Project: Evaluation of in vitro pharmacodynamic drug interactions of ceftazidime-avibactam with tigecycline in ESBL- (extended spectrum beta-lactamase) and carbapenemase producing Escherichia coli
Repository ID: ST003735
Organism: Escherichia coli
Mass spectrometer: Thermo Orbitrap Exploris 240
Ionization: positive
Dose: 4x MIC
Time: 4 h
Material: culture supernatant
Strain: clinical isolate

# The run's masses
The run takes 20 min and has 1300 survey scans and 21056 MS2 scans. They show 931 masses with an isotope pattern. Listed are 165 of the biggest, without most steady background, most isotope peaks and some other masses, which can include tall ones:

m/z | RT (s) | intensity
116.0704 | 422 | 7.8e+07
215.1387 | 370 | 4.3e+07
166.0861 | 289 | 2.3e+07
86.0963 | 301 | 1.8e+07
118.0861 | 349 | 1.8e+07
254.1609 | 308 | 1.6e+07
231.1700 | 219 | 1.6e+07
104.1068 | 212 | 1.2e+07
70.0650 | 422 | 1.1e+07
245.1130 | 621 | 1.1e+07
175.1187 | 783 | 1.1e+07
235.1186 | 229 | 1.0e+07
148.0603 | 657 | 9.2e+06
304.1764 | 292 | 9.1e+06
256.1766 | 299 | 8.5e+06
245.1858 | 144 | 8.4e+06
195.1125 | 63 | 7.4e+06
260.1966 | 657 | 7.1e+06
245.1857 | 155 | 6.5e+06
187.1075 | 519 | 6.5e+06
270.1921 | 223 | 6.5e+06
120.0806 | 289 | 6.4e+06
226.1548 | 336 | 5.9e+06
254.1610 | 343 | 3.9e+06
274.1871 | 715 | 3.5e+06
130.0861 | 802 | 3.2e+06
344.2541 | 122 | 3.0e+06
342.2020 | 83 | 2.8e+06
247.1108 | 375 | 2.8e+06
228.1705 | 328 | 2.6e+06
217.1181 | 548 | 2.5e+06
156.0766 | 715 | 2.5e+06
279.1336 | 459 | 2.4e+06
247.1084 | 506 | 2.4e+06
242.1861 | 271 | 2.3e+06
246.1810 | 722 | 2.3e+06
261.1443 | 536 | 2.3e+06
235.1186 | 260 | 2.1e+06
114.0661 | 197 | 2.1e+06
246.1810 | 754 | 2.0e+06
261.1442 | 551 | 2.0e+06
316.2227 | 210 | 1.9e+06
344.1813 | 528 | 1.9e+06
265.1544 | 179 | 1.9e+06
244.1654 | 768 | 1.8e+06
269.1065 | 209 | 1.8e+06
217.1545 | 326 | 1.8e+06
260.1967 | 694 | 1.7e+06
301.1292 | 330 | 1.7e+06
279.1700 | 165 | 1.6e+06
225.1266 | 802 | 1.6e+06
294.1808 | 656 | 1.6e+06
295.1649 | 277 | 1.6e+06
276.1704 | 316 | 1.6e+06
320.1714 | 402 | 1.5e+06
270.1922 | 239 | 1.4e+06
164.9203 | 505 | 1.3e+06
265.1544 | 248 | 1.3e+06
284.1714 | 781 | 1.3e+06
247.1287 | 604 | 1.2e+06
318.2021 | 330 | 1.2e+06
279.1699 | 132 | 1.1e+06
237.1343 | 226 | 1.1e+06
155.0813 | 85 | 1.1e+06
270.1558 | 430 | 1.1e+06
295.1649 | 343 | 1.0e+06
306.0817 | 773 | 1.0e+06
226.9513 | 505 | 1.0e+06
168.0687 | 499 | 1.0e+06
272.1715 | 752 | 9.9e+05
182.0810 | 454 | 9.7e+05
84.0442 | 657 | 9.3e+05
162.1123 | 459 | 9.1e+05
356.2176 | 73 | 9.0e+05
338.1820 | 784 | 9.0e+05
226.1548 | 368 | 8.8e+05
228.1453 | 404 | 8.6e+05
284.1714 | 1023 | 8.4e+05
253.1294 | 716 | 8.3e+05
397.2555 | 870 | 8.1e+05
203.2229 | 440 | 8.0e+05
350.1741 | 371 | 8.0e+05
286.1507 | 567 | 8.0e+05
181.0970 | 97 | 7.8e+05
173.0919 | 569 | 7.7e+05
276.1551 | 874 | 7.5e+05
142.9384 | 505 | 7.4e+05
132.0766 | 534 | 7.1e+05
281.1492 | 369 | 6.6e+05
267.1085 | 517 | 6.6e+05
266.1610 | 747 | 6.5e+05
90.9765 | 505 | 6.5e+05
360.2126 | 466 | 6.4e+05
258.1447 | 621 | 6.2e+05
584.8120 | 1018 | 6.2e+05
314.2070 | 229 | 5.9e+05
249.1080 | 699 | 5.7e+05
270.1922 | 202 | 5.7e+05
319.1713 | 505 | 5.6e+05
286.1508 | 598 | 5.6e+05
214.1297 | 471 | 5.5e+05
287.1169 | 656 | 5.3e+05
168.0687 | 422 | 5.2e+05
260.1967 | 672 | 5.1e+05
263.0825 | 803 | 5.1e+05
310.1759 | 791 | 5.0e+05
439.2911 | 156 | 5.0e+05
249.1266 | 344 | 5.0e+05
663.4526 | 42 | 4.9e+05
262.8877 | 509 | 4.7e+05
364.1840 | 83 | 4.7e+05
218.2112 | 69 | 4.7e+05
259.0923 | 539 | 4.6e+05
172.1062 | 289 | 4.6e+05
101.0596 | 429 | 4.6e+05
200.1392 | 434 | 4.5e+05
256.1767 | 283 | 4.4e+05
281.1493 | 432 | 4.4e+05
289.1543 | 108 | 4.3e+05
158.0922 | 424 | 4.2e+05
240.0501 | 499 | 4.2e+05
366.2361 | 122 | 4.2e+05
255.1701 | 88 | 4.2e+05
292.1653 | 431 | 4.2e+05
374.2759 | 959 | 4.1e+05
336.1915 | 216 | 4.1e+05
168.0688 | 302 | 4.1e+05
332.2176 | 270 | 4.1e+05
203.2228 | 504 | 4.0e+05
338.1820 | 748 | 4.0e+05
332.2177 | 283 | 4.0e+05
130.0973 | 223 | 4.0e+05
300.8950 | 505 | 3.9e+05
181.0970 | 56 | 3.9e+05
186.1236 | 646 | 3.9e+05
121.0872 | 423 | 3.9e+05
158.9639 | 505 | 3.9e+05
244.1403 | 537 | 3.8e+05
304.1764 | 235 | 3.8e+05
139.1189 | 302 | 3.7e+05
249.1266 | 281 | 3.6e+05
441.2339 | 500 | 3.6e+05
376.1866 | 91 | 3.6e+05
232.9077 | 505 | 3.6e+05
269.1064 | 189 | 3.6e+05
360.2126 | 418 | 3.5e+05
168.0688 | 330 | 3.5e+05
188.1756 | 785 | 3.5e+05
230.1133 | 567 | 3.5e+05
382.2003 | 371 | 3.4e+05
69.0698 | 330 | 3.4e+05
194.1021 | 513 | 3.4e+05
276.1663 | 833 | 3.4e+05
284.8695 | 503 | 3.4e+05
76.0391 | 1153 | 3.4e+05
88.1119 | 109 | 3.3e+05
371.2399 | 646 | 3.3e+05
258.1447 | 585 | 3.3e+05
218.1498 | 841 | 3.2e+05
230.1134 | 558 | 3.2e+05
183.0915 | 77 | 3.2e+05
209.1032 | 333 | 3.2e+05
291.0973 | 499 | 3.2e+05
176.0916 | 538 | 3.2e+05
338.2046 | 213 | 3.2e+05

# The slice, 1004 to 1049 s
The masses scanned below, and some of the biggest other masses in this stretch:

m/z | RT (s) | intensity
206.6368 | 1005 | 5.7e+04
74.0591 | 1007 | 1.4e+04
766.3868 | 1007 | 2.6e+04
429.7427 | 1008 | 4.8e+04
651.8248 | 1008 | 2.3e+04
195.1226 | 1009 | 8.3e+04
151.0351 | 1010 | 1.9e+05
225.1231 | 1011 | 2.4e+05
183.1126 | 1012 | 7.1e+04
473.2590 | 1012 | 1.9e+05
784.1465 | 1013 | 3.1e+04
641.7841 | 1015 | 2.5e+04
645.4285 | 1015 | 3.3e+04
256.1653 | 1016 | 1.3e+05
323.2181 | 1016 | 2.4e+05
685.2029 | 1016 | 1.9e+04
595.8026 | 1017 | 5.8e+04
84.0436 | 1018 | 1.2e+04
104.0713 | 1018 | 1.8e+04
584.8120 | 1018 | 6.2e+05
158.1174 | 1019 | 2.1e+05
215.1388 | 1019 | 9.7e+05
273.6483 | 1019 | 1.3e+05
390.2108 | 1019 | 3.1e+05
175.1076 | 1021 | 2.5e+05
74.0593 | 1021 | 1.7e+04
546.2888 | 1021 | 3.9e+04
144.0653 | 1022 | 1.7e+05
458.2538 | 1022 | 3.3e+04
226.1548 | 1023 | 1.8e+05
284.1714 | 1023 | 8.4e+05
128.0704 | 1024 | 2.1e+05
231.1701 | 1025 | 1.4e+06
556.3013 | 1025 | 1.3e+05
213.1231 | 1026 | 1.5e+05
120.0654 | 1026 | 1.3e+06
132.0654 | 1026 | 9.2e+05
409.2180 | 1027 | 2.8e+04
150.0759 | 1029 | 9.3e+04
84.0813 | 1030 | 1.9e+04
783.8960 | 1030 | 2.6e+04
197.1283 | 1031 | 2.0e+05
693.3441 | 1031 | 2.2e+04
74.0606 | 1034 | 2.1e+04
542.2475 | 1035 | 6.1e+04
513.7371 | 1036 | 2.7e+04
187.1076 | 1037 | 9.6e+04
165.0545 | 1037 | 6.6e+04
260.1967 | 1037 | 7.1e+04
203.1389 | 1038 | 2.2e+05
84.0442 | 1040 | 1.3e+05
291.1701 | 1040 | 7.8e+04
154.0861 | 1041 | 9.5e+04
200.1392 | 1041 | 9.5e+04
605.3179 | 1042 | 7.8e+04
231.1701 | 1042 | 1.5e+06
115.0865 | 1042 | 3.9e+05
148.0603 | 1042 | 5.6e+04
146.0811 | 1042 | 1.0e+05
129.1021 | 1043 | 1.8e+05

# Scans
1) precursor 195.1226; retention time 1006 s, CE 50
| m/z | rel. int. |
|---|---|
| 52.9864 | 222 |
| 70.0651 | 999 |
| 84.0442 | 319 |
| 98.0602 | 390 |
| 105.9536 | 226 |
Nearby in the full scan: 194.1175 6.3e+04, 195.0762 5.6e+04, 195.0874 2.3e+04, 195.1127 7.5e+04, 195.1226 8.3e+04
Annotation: Small ions: 98.0602 C5H8NO+, 84.0442 C4H6NO+, 70.0651 C4H8N+. No formula scored well. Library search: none. The spectrum may be mixed.

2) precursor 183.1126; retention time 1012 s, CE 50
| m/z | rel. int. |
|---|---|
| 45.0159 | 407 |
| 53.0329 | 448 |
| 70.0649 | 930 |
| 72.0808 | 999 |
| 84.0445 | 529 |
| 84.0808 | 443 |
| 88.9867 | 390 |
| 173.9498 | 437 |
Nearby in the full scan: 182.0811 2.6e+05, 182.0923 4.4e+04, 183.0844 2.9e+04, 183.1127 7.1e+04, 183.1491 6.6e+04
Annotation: The ion is C9H15N2O2+.
Annotated peaks: m/z 70.0649 C4H8N+; m/z 72.0808 C4H10N+; m/z 84.0445 C4H6NO+ (loss of C5H9NO); m/z 84.0808 C5H10N+ (loss of C4H5NO2)

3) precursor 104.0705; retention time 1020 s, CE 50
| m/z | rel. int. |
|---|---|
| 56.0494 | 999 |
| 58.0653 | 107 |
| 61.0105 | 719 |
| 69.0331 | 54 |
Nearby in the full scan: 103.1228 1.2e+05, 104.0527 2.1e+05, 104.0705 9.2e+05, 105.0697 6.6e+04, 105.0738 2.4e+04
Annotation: C4H10NO2+; most likely C4H9NO2 as [M+H]+. No structure assigned.
Annotated peaks: m/z 56.0494 C3H6N+ (loss of CH4O2); m/z 58.0653 C3H8N+ (loss of CH2O2); m/z 69.0331 C4H5O+ (loss of H2O + NH3)
Possible structures for C4H9NO2 [M+H]+ (probability): (3-aminooxetan-3-yl)methanol, NC1(CO)COC1: 11%; none of these: 89%

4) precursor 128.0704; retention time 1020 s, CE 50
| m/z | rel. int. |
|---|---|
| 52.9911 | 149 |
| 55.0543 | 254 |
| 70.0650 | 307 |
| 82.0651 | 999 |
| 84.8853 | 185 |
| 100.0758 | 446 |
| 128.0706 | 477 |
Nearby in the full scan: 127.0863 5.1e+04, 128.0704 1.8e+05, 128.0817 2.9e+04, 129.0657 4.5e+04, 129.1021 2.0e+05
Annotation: C6H10NO2+; most likely C6H9NO2 as [M+H]+. No structure assigned. A better scan would help confirm this.
Annotated peaks: m/z 55.0543 C4H7+ (loss of C2H3NO2); m/z 70.0650 C4H8N+ (loss of C2H2O2); m/z 82.0651 C5H8N+ (loss of CH2O2); m/z 100.0758 C5H10NO+ (loss of CO); m/z 128.0706 C6H10NO2+ (precursor)

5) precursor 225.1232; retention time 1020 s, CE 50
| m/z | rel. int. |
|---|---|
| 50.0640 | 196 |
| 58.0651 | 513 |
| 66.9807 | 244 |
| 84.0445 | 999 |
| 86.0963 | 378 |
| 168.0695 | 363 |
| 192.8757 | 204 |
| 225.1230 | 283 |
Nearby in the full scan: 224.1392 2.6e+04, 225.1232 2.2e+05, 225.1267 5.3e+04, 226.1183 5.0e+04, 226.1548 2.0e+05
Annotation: The ion is C11H17N2O3+. A better scan would help confirm this.
Annotated peaks: m/z 58.0651 C3H8N+; m/z 84.0445 C4H6NO+; m/z 86.0963 C5H12N+; m/z 225.1230 C11H17N2O3+ (precursor)

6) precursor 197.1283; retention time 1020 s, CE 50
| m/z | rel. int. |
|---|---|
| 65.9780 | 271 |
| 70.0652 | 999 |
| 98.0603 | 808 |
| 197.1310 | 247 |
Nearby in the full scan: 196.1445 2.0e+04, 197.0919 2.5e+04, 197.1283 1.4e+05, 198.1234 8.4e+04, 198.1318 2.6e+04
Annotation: C10H17N2O2+; most likely C10H16N2O2 as [M+H]+. No structure assigned.
Annotated peaks: m/z 70.0652 C4H8N+; m/z 98.0603 C5H8NO+ (loss of C5H9NO)

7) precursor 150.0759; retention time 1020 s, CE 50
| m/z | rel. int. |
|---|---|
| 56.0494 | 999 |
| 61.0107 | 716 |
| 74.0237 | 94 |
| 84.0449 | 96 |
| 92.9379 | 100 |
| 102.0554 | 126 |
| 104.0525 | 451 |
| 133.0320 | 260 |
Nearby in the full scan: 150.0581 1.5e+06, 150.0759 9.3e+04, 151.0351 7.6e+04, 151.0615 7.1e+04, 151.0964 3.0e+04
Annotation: C5H12NO4+; most likely C5H11NO4 as [M+H]+. No structure assigned. Much of the strong signal is not assigned to this ion. The spectrum may be mixed.

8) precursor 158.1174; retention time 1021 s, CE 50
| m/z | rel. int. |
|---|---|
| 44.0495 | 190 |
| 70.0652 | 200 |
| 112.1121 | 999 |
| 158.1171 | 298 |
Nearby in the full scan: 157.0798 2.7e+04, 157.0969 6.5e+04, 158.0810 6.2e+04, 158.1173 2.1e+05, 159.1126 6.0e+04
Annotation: C8H16NO2+; most likely C8H15NO2 as [M+H]+. No structure assigned.
Annotated peaks: m/z 44.0495 C2H6N+; m/z 70.0652 C4H8N+ (loss of C4H8O2); m/z 112.1121 C7H14N+ (loss of CH2O2); m/z 158.1171 C8H16NO2+ (precursor)

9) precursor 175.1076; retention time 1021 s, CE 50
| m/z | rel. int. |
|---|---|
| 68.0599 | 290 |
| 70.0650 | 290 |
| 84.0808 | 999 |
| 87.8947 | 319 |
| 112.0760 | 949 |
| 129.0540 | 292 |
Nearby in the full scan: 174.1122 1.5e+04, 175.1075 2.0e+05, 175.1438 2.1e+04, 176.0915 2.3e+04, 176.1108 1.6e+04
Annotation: C7H15N2O3+; most likely C7H14N2O3 as [M+H]+. No structure assigned.
Annotated peaks: m/z 70.0650 C4H8N+; m/z 84.0808 C5H10N+ (loss of C2H5NO3); m/z 112.0760 C6H10NO+ (loss of CH5NO2); m/z 129.0540 C6H9O3+ (loss of CH6N2)

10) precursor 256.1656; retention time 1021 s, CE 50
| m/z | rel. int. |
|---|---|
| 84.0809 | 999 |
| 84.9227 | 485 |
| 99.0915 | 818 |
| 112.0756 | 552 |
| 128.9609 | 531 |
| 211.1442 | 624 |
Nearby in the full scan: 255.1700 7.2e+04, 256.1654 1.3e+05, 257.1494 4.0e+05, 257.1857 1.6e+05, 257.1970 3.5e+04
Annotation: Ion formula probably C12H22N3O3+.
Annotated peaks: m/z 84.0809 C5H10N+; m/z 99.0915 C5H11N2+; m/z 112.0756 C6H10NO+; m/z 211.1442 C11H19N2O2+ (loss of CH3NO)

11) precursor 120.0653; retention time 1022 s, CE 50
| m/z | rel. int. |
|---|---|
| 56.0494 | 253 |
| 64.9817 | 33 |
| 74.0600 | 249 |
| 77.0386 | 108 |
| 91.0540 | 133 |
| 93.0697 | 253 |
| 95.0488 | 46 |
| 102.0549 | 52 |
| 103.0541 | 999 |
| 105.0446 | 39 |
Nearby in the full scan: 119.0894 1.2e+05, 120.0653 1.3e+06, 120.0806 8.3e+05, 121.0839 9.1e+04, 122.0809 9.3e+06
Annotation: The ion is C4H10NO3+.

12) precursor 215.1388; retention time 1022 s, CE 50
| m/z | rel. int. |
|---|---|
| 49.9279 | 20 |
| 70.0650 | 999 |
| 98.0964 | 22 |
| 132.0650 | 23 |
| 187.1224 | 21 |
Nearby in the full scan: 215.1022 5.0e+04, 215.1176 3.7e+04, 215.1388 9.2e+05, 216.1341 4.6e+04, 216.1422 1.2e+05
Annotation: C10H19N2O3+; most likely C10H18N2O3 as [M+H]+. No structure assigned.
Annotated peaks: m/z 70.0650 C4H8N+
Possible structures for C10H18N2O3 [M+H]+ (probability): H-Pro-Val-OH, CC(C)C(NC(=O)C1CCCN1)C(=O)O: 23%; Valylproline, CC(C)C(N)C(=O)N1CCCC1C(=O)O: 3%; none of these: 74%

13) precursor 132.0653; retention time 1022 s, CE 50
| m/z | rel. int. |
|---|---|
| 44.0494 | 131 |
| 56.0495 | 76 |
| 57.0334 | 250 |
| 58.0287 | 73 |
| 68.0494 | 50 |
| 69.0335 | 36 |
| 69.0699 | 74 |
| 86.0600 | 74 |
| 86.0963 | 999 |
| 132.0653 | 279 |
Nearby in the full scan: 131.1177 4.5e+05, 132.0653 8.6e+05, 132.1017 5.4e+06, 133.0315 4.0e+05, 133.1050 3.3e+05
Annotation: The ion is C5H10NO3+. Much of the strong signal is not assigned to this ion. The spectrum may be mixed.

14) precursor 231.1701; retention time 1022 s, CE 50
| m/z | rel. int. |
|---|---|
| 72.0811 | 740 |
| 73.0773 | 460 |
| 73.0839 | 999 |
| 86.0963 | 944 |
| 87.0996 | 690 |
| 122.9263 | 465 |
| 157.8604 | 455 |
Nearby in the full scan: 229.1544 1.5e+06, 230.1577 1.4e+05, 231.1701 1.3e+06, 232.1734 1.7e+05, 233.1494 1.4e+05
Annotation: The ion is C11H23N2O3+. A better scan would help confirm this. Much of the strong signal is not assigned to this ion.

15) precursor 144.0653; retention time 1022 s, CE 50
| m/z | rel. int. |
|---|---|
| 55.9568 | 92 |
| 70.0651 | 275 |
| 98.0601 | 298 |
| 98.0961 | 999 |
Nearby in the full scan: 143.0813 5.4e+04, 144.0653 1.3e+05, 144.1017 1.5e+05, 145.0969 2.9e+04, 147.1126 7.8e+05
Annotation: Ion formula probably C6H10NO3+. Much of the strong signal is not assigned to this ion. The spectrum may be mixed.

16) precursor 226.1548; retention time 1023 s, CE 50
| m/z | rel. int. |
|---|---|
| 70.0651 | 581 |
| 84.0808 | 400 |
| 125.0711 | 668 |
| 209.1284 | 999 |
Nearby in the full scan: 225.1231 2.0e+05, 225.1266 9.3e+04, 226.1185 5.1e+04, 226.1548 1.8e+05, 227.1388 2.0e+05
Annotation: C11H20N3O2+; most likely C11H19N3O2 as [M+H]+. No structure assigned.
Annotated peaks: m/z 70.0651 C4H8N+; m/z 84.0808 C5H10N+; m/z 125.0711 C6H9N2O+; m/z 209.1284 C11H17N2O2+ (loss of NH3)

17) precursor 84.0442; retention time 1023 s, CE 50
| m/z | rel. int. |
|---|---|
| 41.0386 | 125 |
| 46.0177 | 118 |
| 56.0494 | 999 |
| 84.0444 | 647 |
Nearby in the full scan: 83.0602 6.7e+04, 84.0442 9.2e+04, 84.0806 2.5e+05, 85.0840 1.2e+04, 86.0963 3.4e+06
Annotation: C4H6NO+; most likely C4H5NO as [M+H]+. No structure assigned. The spectrum may be mixed.
Annotated peaks: m/z 41.0386 C3H5+ (loss of HNCO); m/z 56.0494 C3H6N+ (loss of CO); m/z 84.0444 C4H6NO+ (precursor)

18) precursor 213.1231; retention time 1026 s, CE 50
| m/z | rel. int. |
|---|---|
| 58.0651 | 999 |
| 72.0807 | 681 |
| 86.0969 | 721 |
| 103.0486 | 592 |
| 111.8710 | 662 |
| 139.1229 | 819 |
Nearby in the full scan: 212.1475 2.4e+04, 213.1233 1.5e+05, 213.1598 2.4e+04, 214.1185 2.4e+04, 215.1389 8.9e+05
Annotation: The ion is C10H17N2O3+.
Annotated peaks: m/z 58.0651 C3H8N+; m/z 72.0807 C4H10N+; m/z 86.0969 C5H12N+; m/z 139.1229 C8H15N2+ (loss of C2H2O3)
Possible structures for C10H16N2O3 [M+H]+ (probability): Pro-Pro, O=C(O)C1CCCN1C(=O)C1CCCN1: 11%; none of these: 89%

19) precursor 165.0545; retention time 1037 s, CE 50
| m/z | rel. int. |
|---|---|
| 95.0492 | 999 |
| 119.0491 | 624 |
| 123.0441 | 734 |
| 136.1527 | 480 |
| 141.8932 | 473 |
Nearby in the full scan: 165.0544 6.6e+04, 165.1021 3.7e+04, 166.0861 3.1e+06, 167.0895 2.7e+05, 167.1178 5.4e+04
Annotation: The ion is C9H9O3+.
Annotated peaks: m/z 95.0492 C6H7O+ (loss of C3H2O2); m/z 119.0491 C8H7O+ (loss of CH2O2); m/z 123.0441 C7H7O2+ (loss of C2H2O)

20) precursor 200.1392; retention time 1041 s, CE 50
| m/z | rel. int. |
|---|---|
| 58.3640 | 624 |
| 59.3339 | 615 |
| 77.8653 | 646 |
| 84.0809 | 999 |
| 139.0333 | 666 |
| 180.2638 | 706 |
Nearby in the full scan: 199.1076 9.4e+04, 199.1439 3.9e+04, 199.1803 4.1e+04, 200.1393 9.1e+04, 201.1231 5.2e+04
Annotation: The ion is C9H18N3O2+. A better scan would help confirm this. Much of the strong signal is not assigned to this ion.

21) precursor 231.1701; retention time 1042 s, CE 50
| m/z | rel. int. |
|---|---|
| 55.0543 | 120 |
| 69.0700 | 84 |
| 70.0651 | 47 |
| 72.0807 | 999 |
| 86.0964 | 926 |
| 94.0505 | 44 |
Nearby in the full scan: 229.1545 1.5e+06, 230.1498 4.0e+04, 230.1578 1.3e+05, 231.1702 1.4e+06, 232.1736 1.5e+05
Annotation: Tentatively ValylIsoleucine, CCC(C)C(NC(=O)C(N)C(C)C)C(=O)O or a related isomer (C11H22N2O3, [M+H]+). Class: Carboxylic acids and derivatives.
Annotated peaks: m/z 55.0543 C4H7+; m/z 69.0700 C5H9+; m/z 70.0651 C4H8N+; m/z 72.0807 C4H10N+; m/z 86.0964 C5H12N+; m/z 94.0505 C2H8NO3+

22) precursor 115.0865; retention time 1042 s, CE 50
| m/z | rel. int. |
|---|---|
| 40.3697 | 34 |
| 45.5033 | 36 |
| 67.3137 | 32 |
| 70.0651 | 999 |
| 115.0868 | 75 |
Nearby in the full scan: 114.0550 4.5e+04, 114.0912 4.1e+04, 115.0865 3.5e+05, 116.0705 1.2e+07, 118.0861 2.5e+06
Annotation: The ion is C5H11N2O+. A better scan would help confirm this.
Annotated peaks: m/z 70.0651 C4H8N+ (loss of CH3NO); m/z 115.0868 C5H11N2O+ (precursor)

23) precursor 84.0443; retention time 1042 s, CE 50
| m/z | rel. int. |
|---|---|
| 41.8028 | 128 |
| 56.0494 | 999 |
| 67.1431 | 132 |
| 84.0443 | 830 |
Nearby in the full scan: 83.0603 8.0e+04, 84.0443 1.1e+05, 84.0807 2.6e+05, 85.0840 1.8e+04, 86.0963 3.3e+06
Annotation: The ion is C4H6NO+. A better scan would help confirm this. The spectrum may be mixed.
Annotated peaks: m/z 56.0494 C3H6N+ (loss of CO); m/z 84.0443 C4H6NO+ (precursor)

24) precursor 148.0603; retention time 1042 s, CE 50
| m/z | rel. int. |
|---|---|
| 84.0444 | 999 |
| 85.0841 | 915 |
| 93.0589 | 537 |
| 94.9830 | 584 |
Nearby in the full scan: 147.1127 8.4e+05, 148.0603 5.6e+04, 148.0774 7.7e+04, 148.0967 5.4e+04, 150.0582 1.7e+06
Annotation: C5H10NO4+; most likely C5H9NO4 as [M+H]+. No structure assigned. Much of the strong signal is not assigned to this ion. The spectrum may be mixed.

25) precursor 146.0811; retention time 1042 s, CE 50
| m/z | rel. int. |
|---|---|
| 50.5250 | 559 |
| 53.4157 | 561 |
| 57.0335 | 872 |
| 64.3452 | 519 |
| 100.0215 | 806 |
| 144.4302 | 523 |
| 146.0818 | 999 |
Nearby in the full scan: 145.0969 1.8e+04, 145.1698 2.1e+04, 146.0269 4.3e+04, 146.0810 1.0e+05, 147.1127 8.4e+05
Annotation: Ion formula probably C6H12NO3+. Much of the strong signal is not assigned to this ion.

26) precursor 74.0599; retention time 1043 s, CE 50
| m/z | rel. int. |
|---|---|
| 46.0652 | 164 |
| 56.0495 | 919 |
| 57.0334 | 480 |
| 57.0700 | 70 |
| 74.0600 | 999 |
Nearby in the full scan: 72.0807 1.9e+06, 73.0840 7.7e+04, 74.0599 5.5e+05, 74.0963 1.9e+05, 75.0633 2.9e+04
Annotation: C3H8NO+; most likely C3H7NO as [M+H]+. No structure assigned.
Annotated peaks: m/z 46.0652 C2H8N+ (loss of CO); m/z 56.0495 C3H6N+ (loss of H2O); m/z 57.0334 C3H5O+ (loss of NH3); m/z 74.0600 C3H8NO+ (precursor)
Possible structures for C3H7NO [M+H]+ (probability): Aminoacetone, CC(=O)CN: 39%; Propanamide, CCC(N)=O: 9%; 2-aminoprop-2-en-1-ol, C=C(N)CO: 3%; none of these: 49%

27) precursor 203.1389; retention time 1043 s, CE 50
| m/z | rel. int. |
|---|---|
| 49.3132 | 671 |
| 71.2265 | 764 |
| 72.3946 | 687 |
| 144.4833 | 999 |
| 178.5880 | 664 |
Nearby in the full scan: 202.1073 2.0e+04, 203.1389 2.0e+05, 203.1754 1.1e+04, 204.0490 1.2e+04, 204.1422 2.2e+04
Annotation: The ion is C9H19N2O3+. A better scan would help confirm this. Much of the strong signal is not assigned to this ion.

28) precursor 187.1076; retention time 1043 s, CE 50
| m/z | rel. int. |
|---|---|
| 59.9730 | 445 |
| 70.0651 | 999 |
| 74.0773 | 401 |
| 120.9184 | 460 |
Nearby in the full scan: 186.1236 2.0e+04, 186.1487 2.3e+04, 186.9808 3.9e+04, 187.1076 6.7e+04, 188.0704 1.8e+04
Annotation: The ion is C8H15N2O3+. A better scan would help confirm this. Much of the strong signal is not assigned to this ion.

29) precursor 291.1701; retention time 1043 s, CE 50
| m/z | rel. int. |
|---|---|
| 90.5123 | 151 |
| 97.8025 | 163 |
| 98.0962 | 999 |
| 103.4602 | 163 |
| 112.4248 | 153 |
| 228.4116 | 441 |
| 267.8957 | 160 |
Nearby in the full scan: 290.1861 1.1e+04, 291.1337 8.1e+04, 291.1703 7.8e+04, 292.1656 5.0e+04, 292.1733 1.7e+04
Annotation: The ion is C16H23N2O3+. A better scan would help confirm this. Much of the strong signal is not assigned to this ion. The spectrum may be mixed.

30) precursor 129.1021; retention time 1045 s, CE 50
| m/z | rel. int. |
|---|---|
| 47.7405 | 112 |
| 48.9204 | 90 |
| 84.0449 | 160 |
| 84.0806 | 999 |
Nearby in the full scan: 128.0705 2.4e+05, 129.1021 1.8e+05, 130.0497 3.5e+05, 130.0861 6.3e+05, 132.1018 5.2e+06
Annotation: C6H13N2O+; most likely C6H12N2O as [M+H]+. No structure assigned.
Annotated peaks: m/z 84.0449 C4H6NO+ (loss of C2H7N); m/z 84.0806 C5H10N+ (loss of CH3NO)
Possible structures for C6H12N2O [M+H]+ (probability): NC1CCCCNC1=O: 25%; none of these: 75%

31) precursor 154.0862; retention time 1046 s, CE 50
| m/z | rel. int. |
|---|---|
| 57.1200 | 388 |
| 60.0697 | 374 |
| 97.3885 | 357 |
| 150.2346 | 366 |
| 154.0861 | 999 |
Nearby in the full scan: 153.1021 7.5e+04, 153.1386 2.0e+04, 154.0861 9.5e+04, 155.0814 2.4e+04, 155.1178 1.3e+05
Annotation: The ion is C8H12NO2+. A better scan would help confirm this. Much of the strong signal is not assigned to this ion.

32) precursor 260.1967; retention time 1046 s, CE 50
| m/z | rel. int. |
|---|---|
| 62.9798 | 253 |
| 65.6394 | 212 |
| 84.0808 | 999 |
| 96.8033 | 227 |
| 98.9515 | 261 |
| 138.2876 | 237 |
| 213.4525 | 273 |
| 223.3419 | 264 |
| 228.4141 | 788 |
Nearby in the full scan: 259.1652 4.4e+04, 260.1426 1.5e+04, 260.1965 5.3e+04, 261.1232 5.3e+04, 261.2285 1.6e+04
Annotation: The ion is C12H26N3O3+. A better scan would help confirm this. Much of the strong signal is not assigned to this ion.

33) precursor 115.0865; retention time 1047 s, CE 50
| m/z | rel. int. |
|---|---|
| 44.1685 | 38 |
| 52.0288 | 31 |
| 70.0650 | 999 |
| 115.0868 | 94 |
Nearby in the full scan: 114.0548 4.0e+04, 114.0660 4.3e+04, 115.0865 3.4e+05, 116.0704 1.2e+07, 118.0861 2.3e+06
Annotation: The ion is C5H11N2O+. A better scan would help confirm this.
Annotated peaks: m/z 70.0650 C4H8N+ (loss of CH3NO); m/z 115.0868 C5H11N2O+ (precursor)

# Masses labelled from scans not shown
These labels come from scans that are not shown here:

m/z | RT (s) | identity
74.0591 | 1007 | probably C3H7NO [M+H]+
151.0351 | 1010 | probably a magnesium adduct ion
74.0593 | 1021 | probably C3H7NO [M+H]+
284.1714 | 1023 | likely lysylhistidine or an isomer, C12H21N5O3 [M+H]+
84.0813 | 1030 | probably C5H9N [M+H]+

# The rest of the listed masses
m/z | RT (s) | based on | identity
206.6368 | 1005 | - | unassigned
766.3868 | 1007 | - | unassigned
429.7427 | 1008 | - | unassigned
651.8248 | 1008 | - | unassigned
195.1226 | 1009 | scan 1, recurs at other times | unassigned (perhaps background, or a peak's tail)
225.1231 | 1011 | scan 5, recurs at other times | probably C11H17N2O3+ (perhaps background, or a peak's tail)
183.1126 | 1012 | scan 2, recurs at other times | C9H15N2O2+ (perhaps background, or a peak's tail)
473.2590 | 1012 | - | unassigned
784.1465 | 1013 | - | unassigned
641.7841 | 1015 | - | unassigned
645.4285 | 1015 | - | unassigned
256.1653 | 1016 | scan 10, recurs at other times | tentatively C12H22N3O3+ (perhaps background, or a peak's tail)
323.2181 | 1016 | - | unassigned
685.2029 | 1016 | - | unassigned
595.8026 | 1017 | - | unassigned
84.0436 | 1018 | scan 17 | probably C4H5NO [M+H]+ (the spectrum may be mixed)
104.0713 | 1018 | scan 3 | probably C4H9NO2 [M+H]+
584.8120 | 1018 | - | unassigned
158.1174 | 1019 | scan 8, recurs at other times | probably C8H15NO2 [M+H]+ (perhaps background, or a peak's tail)
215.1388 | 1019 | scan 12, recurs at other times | probably C10H18N2O3 [M+H]+ (perhaps background, or a peak's tail)
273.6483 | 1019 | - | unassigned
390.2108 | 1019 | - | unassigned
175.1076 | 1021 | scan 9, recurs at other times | probably C7H14N2O3 [M+H]+ (perhaps background, or a peak's tail)
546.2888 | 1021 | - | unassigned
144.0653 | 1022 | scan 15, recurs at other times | tentatively C6H10NO3+ (the spectrum may be mixed) (perhaps background, or a peak's tail)
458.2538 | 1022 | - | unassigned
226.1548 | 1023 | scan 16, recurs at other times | probably C11H19N3O2 [M+H]+ (perhaps background, or a peak's tail)
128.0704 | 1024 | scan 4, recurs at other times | probably C6H9NO2 [M+H]+ (perhaps background, or a peak's tail)
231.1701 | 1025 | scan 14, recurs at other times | probably C11H23N2O3+ (the spectrum may be mixed) (perhaps background, or a peak's tail)
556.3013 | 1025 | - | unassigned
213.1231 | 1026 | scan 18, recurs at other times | C10H17N2O3+ (perhaps background, or a peak's tail)
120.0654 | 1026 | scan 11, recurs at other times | probably C4H10NO3+ (perhaps background, or a peak's tail)
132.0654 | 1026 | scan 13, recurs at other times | probably C5H10NO3+ (the spectrum may be mixed) (perhaps background, or a peak's tail)
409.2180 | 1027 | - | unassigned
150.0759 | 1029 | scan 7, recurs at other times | probably C5H11NO4 [M+H]+ (the spectrum may be mixed) (perhaps background, or a peak's tail)
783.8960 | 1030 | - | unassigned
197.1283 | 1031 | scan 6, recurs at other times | probably C10H16N2O2 [M+H]+ (perhaps background, or a peak's tail)
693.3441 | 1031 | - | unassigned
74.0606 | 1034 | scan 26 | probably C3H7NO [M+H]+
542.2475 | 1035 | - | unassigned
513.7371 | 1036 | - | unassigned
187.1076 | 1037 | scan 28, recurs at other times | probably C8H15N2O3+ (the spectrum may be mixed) (perhaps background, or a peak's tail)
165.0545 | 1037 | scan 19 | C9H9O3+
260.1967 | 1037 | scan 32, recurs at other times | probably C12H26N3O3+ (the spectrum may be mixed) (perhaps background, or a peak's tail)
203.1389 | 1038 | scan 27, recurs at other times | probably C9H19N2O3+ (the spectrum may be mixed) (perhaps background, or a peak's tail)
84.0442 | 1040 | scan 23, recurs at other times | probably C4H6NO+ (the spectrum may be mixed) (perhaps background, or a peak's tail)
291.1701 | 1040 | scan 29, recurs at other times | probably C16H23N2O3+ (the spectrum may be mixed) (perhaps background, or a peak's tail)
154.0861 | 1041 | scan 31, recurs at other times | probably C8H12NO2+ (the spectrum may be mixed) (perhaps background, or a peak's tail)
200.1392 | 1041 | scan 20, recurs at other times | probably C9H18N3O2+ (the spectrum may be mixed) (perhaps background, or a peak's tail)
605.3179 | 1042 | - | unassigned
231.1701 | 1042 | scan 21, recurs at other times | tentatively ValylIsoleucine or an isomer, C11H22N2O3 [M+H]+ (perhaps background, or a peak's tail)
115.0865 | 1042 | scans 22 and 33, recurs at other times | probably C5H11N2O+ (perhaps background, or a peak's tail)
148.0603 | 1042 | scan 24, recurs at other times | probably C5H9NO4 [M+H]+ (the spectrum may be mixed) (perhaps background, or a peak's tail)
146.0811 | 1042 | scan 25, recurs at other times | tentatively C6H12NO3+ (the spectrum may be mixed) (perhaps background, or a peak's tail)
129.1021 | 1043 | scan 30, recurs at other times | probably C6H12N2O [M+H]+ (perhaps background, or a peak's tail)